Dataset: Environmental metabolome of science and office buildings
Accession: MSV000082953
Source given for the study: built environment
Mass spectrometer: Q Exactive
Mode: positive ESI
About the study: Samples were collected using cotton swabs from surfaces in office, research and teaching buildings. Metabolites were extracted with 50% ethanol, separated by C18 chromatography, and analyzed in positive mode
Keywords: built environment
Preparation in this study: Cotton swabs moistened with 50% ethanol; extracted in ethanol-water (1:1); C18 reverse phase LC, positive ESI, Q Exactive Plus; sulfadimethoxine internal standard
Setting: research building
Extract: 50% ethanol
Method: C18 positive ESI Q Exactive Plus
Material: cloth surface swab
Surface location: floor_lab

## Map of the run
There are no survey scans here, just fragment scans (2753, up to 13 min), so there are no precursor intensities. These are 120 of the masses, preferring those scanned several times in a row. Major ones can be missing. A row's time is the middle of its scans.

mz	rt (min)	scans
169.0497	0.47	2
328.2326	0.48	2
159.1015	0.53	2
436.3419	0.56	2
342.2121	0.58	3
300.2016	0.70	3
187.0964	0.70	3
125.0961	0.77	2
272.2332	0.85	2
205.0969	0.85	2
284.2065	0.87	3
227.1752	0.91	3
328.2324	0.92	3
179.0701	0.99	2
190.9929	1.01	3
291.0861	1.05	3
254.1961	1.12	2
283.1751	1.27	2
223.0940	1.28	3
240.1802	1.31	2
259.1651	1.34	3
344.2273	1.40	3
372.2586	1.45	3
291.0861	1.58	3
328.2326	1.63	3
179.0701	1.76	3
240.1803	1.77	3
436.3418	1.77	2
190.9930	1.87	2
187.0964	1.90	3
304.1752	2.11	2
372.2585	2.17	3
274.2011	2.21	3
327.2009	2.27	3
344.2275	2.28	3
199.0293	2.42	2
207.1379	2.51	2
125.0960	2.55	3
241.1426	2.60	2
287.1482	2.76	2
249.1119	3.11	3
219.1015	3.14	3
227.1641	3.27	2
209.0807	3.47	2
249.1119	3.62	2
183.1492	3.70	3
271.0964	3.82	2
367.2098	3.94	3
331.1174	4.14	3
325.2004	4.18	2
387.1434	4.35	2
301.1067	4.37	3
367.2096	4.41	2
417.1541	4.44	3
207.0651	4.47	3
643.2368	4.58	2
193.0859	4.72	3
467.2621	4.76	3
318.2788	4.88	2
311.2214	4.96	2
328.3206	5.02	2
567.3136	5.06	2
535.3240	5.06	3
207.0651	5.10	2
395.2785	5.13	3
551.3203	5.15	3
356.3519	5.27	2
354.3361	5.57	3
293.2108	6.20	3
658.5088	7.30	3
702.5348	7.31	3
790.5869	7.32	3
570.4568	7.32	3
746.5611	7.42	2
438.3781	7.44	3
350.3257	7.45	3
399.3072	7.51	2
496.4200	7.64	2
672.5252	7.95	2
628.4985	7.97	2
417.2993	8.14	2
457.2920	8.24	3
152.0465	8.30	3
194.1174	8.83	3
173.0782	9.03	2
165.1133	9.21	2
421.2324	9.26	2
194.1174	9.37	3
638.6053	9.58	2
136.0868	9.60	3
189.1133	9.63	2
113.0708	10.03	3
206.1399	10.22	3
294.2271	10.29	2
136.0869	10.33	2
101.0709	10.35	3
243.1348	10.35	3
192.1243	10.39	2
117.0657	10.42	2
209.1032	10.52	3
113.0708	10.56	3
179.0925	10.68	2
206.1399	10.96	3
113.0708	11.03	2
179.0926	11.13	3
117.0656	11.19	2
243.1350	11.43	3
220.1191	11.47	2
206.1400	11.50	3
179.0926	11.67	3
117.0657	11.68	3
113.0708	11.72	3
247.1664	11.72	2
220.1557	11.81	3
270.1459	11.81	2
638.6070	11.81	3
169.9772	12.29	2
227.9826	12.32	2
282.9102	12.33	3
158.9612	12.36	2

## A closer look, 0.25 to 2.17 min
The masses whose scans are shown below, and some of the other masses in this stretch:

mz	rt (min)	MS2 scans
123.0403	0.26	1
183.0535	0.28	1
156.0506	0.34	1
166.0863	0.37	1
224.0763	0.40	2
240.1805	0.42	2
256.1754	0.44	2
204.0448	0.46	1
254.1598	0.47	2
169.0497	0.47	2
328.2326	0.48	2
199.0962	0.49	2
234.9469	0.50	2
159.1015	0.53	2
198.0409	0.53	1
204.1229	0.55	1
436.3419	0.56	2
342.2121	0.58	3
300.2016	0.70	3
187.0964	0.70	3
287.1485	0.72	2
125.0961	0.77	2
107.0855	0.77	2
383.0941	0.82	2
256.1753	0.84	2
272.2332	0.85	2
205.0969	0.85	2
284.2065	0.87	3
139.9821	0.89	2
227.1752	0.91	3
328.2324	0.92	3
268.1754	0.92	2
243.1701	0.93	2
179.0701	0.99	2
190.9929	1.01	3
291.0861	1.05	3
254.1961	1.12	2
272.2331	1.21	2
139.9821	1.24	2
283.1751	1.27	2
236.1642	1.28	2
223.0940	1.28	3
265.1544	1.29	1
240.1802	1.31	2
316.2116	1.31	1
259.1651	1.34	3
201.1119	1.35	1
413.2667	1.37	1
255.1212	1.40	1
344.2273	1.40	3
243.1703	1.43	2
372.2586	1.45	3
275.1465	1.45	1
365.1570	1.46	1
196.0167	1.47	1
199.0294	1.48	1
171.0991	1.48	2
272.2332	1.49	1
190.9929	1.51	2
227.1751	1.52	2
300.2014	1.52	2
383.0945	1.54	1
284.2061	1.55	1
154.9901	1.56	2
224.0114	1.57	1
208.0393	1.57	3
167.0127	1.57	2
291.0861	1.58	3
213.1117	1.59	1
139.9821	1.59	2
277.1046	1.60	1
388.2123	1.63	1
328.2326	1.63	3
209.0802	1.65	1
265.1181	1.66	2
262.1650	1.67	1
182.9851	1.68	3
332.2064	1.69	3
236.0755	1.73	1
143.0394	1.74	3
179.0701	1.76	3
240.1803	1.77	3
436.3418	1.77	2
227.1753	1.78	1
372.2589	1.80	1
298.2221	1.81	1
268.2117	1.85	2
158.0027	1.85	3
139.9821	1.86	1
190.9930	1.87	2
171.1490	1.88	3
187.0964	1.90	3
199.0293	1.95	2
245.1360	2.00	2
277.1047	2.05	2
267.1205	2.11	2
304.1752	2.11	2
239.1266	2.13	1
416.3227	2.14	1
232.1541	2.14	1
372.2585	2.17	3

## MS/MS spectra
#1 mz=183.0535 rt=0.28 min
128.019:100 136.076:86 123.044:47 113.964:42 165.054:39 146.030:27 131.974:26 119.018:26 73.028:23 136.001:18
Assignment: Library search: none. No confident formula. By mass alone: 123.044 C7H7O2+, 73.028 C3H5O2+.

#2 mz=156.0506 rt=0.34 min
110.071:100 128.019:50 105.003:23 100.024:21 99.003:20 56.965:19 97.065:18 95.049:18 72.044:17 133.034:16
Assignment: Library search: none. No confident formula. Neutral losses: C2H4 to 128.019.

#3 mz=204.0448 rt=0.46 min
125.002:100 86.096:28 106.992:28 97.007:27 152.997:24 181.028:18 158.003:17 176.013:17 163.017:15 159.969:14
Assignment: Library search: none. No confident formula. Neutral losses: C2H4 to 176.013, C2H6O to 158.003.

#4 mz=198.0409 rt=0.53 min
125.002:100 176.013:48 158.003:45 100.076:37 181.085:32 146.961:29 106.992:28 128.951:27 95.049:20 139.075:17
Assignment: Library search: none. No confident formula. By mass alone: 95.049 C6H7O+.

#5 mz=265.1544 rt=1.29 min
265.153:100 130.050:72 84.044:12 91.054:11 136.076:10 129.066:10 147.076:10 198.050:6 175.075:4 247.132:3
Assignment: Ion C14H21N2O3+, likely [M+H]+ of C14H20N2O3; structure open. Likely class: Carboxylic acids and derivatives.
Peak assignments:
m/z 84.044 C4H6NO+
m/z 91.054 C7H7+
m/z 129.066 C5H9N2O2+
m/z 130.050 C5H8NO3+
m/z 136.076 C8H10NO+
m/z 147.076 C5H11N2O3+
m/z 175.075 C11H11O2+ (loss of C3H10N2O)
m/z 265.153 C14H21N2O3+ (precursor)

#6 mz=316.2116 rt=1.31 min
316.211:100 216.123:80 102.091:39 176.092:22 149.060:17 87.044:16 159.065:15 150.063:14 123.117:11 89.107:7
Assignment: Tentatively COC(=O)CCC(=O)OCCN1C(C)(C)CC(O)CC1(C)C (C16H29NO5, [M+H]+).
Ranked candidates for C16H29NO5 [M+H]+:
61% COC(=O)CCC(=O)OCCN1C(C)(C)CC(O)CC1(C)C
6% C=C(CC(=O)OC)OOCCN1C(C)(C)CC(O)CC1(C)C
3% COC(=O)CCC(=O)OCCN1C(C)(C)CCC(O)C1(C)C
30% none of these
Peak assignments:
m/z 87.044 C4H7O2+
m/z 102.091 C5H12NO+
m/z 123.117 C9H15+
m/z 149.060 C9H9O2+
m/z 159.065 C7H11O4+
m/z 176.092 C7H14NO4+
m/z 216.123 C10H18NO4+
m/z 316.211 C16H30NO5+ (precursor)

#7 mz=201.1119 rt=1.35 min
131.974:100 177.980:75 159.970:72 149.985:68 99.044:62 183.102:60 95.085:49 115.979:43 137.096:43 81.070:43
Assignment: Best ion formula, uncertain: C10H17O4+.

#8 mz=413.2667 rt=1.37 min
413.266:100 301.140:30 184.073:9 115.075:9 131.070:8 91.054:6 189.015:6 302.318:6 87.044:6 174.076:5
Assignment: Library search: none. No confident formula. By mass alone: 174.076 C7H12NO4+, 131.070 C6H11O3+, 115.075 C6H11O2+, 91.054 C7H7+, 87.044 C4H7O2+. Often a marker: 91.054 (benzyl or tropylium); isomers are possible.

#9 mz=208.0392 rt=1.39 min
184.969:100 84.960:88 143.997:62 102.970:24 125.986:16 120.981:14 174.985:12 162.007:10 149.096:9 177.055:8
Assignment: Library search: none. No confident formula.

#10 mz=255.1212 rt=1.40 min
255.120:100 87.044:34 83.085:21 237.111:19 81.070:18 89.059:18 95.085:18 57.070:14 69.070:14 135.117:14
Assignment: Best ion formula, uncertain: C11H20NaO5+. This spectrum alone may not be enough to confirm it.
Peak assignments:
m/z 57.070 C4H9+
m/z 69.070 C5H9+
m/z 81.070 C6H9+
m/z 83.085 C6H11+
m/z 87.044 C4H7O2+
m/z 89.059 C4H9O2+
m/z 95.085 C7H11+
m/z 135.117 C10H15+
m/z 255.120 C11H20NaO5+ (precursor)

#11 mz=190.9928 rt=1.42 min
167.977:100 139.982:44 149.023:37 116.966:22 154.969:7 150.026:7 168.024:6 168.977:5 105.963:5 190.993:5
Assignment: Likely inorganic or metal-containing ion.

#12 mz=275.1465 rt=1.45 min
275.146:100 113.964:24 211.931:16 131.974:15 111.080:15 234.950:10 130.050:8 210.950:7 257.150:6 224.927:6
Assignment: Composition C11H24NaO6+; not identified further. This ion alone may not settle the call.

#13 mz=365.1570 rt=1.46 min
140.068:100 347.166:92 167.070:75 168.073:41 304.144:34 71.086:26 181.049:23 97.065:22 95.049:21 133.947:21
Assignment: Best ion formula, uncertain: C14H30KO8+. This ion alone may not settle the call.

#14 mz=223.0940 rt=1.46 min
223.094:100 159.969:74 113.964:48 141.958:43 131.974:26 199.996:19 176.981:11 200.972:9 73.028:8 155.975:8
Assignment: Best ion formula, uncertain: C10H16NaO4+. This ion alone may not settle the call. Much of the strong signal is not assigned to this ion.

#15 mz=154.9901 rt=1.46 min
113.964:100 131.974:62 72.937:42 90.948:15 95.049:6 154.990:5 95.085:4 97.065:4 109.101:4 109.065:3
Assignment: Likely inorganic or metal-containing ion.

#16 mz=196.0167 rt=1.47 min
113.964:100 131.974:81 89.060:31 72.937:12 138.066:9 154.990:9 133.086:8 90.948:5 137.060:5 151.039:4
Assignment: Probably not a sample metabolite as such: iron adduct ion, FeC6H10N3O+.

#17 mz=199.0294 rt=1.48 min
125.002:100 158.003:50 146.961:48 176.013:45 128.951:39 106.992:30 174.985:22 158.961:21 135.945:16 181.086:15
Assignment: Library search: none. No confident formula.

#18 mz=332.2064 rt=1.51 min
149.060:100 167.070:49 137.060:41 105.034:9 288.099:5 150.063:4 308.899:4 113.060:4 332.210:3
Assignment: Ion C16H30NO6+, likely [M+NH4]+ of C16H26O6; structure open. This scan alone may not settle the call.
Peak assignments:
m/z 105.034 C7H5O+
m/z 137.060 C8H9O2+
m/z 149.060 C9H9O2+
m/z 167.070 C9H11O3+
m/z 332.210 C16H30NO6+ (precursor)

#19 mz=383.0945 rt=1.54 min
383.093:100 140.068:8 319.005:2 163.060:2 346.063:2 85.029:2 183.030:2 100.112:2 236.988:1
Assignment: Best ion formula, uncertain: C15H20NaO10+. This scan alone may not settle the call.

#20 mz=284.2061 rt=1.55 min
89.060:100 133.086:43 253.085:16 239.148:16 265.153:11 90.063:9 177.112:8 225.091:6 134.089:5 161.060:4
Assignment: Tentatively 3,6,9,12,15-Pentaoxaheptadecan-1-ol, CCOCCOCCOCCOCCOCCO (C12H26O6, [M+NH4]+). Likely class: Organooxygen compounds.
Ranked candidates for C12H26O6 [M+NH4]+:
52% 3,6,9,12,15-Pentaoxaheptadecan-1-ol, CCOCCOCCOCCOCCOCCO
48% none of these
Peak assignments:
m/z 89.060 C4H9O2+
m/z 133.086 C6H13O3+
m/z 239.148 C10H23O6+ (loss of C2H7N)

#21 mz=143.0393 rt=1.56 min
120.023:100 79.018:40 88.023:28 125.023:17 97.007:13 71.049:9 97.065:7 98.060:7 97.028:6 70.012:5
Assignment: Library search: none. No confident formula. By mass alone: 98.060 C5H8NO+, 97.065 C6H9O+, 71.049 C4H7O+.

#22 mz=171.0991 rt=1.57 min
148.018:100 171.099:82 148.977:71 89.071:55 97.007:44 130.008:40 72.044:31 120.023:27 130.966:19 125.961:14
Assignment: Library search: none. No confident formula.

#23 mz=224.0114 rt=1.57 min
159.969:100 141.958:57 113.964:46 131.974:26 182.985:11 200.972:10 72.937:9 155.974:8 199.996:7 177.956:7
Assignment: Probably not a sample metabolite as such: iron adduct ion, FeC7H10N3O2+.

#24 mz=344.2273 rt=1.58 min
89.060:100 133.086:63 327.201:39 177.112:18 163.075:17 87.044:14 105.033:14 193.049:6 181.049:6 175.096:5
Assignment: Best structure, with high confidence: heptaethylene glycol, OCCOCCOCCOCCOCCOCCOCCO (C14H30O8, [M+NH4]+). Likely class: Organooxygen compounds.
Ranked candidates for C14H30O8 [M+NH4]+:
93% heptaethylene glycol, OCCOCCOCCOCCOCCOCCOCCO
7% none of these
Peak assignments:
m/z 87.044 C4H7O2+
m/z 89.060 C4H9O2+
m/z 105.033 C7H5O+
m/z 133.086 C6H13O3+
m/z 163.075 C10H11O2+
m/z 175.096 C8H15O4+
m/z 177.112 C8H17O4+
m/z 327.201 C14H31O8+ (loss of NH3)

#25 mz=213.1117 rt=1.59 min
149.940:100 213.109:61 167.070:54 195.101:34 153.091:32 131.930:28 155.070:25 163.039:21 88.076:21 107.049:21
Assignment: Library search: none. No confident formula. Neutral losses: H2O to 195.101, C2H6O to 167.070, C2H4O2 to 153.091. By mass alone: 155.070 C8H11O3+, 107.049 C7H7O+, 88.076 C4H10NO+.

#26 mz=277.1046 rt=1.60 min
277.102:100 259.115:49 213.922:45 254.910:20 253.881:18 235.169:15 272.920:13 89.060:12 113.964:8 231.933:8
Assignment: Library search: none. No confident formula. By mass alone: 89.060 C4H9O2+. Often a marker: 89.060 (polyethylene glycol unit); isomers are possible.

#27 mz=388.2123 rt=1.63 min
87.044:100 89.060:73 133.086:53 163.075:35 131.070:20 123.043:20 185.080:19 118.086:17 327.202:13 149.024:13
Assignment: Ion C22H30NO5+, likely [M+H]+ of C22H29NO5; structure open. This scan alone may not settle the call.
Ranked candidates for C22H29NO5 [M+H]+:
31% CCOC(=O)c1cc(C(C)(C)C)oc1CNC(=O)c1c(C)oc2c1CCCC2
69% none of these
Peak assignments:
m/z 87.044 C4H7O2+
m/z 118.086 C5H12NO2+
m/z 123.043 C7H7O2+
m/z 131.070 C6H11O3+
m/z 149.024 C8H5O3+
m/z 163.075 C10H11O2+
m/z 185.080 C9H13O4+

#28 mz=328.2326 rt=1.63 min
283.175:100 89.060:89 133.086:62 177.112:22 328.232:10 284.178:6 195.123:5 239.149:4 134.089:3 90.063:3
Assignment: Tentatively CCOCCOCCOCCOCCOCCOCCO (C14H30O7, [M+NH4]+). Likely class: Organooxygen compounds.
Ranked candidates for C14H30O7 [M+NH4]+:
63% CCOCCOCCOCCOCCOCCOCCO
37% none of these
Peak assignments:
m/z 89.060 C4H9O2+
m/z 133.086 C6H13O3+
m/z 177.112 C8H17O4+
m/z 195.123 C8H19O5+
m/z 239.149 C10H23O6+ (loss of C4H11NO)
m/z 283.175 C12H27O7+ (loss of C2H7N)
m/z 328.232 C14H34NO7+ (precursor)

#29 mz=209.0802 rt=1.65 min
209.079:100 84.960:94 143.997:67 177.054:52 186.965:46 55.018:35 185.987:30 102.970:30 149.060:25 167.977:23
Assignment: Composition C11H13O4+; not identified further. This scan alone may not settle the call.

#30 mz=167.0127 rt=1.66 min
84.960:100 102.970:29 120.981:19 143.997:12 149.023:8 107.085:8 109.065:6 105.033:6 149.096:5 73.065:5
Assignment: Likely inorganic or metal-containing ion.

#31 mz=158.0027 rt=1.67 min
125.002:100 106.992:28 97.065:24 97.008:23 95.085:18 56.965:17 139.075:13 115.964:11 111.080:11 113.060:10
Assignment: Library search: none. No confident formula.

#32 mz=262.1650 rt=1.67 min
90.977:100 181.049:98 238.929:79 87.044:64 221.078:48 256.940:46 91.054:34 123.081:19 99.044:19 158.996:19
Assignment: Best ion formula, uncertain: C12H24NO5+.

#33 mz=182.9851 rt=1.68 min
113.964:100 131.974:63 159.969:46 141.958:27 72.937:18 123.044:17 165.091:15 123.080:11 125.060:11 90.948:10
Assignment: Probably not a sample metabolite as such: iron adduct ion, FeC5H7N2O2+. This scan alone may not settle the call.

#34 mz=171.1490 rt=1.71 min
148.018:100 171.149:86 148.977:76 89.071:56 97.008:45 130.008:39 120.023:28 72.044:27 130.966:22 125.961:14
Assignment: Best ion formula, uncertain: C9H19N2O+. This scan alone may not settle the call. Much of the strong signal is not assigned to this ion.

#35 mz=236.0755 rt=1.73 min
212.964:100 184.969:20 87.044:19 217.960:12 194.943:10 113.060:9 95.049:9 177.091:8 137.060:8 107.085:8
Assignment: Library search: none. No confident formula. By mass alone: 137.060 C8H9O2+, 107.085 C8H11+, 95.049 C6H7O+, 87.044 C4H7O2+.

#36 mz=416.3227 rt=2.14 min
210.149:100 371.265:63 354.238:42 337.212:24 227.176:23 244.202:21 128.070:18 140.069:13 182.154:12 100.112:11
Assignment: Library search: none. No confident formula. Neutral losses: C2H7N to 371.265. By mass alone: 128.070 C6H10NO2+, 100.112 C6H14N+.

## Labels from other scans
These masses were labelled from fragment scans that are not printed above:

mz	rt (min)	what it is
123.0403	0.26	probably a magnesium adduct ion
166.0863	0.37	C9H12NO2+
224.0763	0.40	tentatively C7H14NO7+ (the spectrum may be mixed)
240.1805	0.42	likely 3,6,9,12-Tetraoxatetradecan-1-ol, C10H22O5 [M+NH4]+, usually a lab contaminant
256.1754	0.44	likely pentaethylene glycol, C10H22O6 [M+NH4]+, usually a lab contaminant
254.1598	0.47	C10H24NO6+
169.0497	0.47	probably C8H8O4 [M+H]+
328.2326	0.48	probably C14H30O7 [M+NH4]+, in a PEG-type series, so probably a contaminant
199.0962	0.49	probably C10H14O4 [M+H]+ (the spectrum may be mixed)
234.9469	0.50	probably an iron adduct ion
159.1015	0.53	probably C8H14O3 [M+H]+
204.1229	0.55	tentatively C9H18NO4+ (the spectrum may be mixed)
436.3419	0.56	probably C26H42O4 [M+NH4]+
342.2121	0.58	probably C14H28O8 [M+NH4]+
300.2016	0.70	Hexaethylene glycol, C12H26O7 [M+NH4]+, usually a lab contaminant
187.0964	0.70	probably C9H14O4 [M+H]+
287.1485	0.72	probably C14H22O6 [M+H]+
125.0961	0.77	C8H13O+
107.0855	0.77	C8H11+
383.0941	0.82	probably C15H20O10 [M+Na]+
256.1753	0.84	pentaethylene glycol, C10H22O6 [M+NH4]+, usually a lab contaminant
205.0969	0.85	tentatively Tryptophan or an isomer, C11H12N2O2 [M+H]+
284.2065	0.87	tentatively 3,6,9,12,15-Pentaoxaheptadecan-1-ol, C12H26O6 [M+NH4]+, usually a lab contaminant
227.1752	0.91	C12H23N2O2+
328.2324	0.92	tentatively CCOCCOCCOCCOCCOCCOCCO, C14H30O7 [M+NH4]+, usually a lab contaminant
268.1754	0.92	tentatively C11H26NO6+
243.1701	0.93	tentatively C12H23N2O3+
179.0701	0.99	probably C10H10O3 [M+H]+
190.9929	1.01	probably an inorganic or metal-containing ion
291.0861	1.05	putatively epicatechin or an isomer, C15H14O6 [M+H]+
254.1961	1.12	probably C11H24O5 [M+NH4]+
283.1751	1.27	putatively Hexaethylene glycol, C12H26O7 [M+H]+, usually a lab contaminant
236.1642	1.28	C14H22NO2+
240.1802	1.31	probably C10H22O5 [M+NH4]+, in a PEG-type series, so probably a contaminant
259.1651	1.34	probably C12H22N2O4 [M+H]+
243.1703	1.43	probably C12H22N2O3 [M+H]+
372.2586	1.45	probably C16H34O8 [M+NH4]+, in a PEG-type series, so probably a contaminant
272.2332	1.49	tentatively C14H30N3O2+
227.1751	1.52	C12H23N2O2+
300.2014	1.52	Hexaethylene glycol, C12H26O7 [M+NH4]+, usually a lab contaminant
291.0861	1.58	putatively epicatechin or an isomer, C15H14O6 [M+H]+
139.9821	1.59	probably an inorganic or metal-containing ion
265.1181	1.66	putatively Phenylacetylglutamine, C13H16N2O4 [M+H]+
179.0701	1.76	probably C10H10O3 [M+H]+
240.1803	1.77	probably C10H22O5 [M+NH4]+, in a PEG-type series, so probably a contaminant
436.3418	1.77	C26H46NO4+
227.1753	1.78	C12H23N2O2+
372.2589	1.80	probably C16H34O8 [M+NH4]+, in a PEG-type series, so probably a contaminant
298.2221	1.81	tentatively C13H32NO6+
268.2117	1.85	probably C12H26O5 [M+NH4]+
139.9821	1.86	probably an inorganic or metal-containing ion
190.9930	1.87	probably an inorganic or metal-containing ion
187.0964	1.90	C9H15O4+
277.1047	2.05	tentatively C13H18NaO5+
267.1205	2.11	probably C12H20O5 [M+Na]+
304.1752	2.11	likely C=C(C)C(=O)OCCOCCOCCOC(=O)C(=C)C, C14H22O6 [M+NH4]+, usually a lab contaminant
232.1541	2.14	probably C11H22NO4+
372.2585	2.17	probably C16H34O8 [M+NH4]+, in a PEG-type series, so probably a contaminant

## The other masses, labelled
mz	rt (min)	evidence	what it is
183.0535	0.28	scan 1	unassigned
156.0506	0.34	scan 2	unassigned
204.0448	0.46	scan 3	unassigned
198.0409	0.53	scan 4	unassigned
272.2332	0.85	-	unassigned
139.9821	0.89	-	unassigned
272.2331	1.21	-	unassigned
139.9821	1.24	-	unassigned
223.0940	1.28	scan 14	tentatively C10H16NaO4+ (the spectrum may be mixed)
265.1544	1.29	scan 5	probably C14H20N2O3 [M+H]+
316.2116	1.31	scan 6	tentatively COC(=O)CCC(=O)OCCN1C(C)(C)CC(O)CC1(C)C, C16H29NO5 [M+H]+, usually a lab contaminant
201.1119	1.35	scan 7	tentatively C10H17O4+
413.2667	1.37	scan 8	unassigned
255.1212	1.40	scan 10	tentatively C11H20NaO5+
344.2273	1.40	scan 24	heptaethylene glycol, C14H30O8 [M+NH4]+, usually a lab contaminant
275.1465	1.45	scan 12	probably C11H24NaO6+
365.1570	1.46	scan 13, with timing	probably [M+K]+ of the molecule that gives 344.2273 (heptaethylene glycol), usually a lab contaminant
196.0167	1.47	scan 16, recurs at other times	probably an iron adduct ion (perhaps background, or a peak's tail)
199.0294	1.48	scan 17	unassigned
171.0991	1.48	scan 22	unassigned
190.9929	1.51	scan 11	probably an inorganic or metal-containing ion
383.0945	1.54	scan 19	tentatively C15H20NaO10+
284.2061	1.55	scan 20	tentatively 3,6,9,12,15-Pentaoxaheptadecan-1-ol, C12H26O6 [M+NH4]+, usually a lab contaminant
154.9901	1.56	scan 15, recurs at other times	probably an inorganic or metal-containing ion (perhaps background, or a peak's tail)
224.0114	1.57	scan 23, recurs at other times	probably an iron adduct ion (perhaps background, or a peak's tail)
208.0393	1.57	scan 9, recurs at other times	unassigned (perhaps background, or a peak's tail)
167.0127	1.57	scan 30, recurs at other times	probably an inorganic or metal-containing ion (perhaps background, or a peak's tail)
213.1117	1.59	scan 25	unassigned
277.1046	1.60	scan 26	unassigned
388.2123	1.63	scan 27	probably C22H29NO5 [M+H]+
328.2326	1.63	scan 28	tentatively CCOCCOCCOCCOCCOCCOCCO, C14H30O7 [M+NH4]+, usually a lab contaminant
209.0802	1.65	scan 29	probably C11H13O4+
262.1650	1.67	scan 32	tentatively C12H24NO5+
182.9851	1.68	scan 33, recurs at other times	probably an iron adduct ion (perhaps background, or a peak's tail)
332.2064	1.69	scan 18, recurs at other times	probably C16H26O6 [M+NH4]+ (perhaps background, or a peak's tail)
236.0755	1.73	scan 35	unassigned
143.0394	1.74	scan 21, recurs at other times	unassigned (perhaps background, or a peak's tail)
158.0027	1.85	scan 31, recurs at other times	unassigned (perhaps background, or a peak's tail)
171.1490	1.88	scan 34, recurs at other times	tentatively C9H19N2O+ (the spectrum may be mixed) (perhaps background, or a peak's tail)
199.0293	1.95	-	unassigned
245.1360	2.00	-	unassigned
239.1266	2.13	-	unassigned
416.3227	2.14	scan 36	unassigned

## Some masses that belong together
- At 1.40 min, 2 masses probably come from one molecule, heptaethylene glycol (C14H30O8), usually a lab contaminant: 344.2273 [M+NH4]+ and 365.1570 [M+K]+.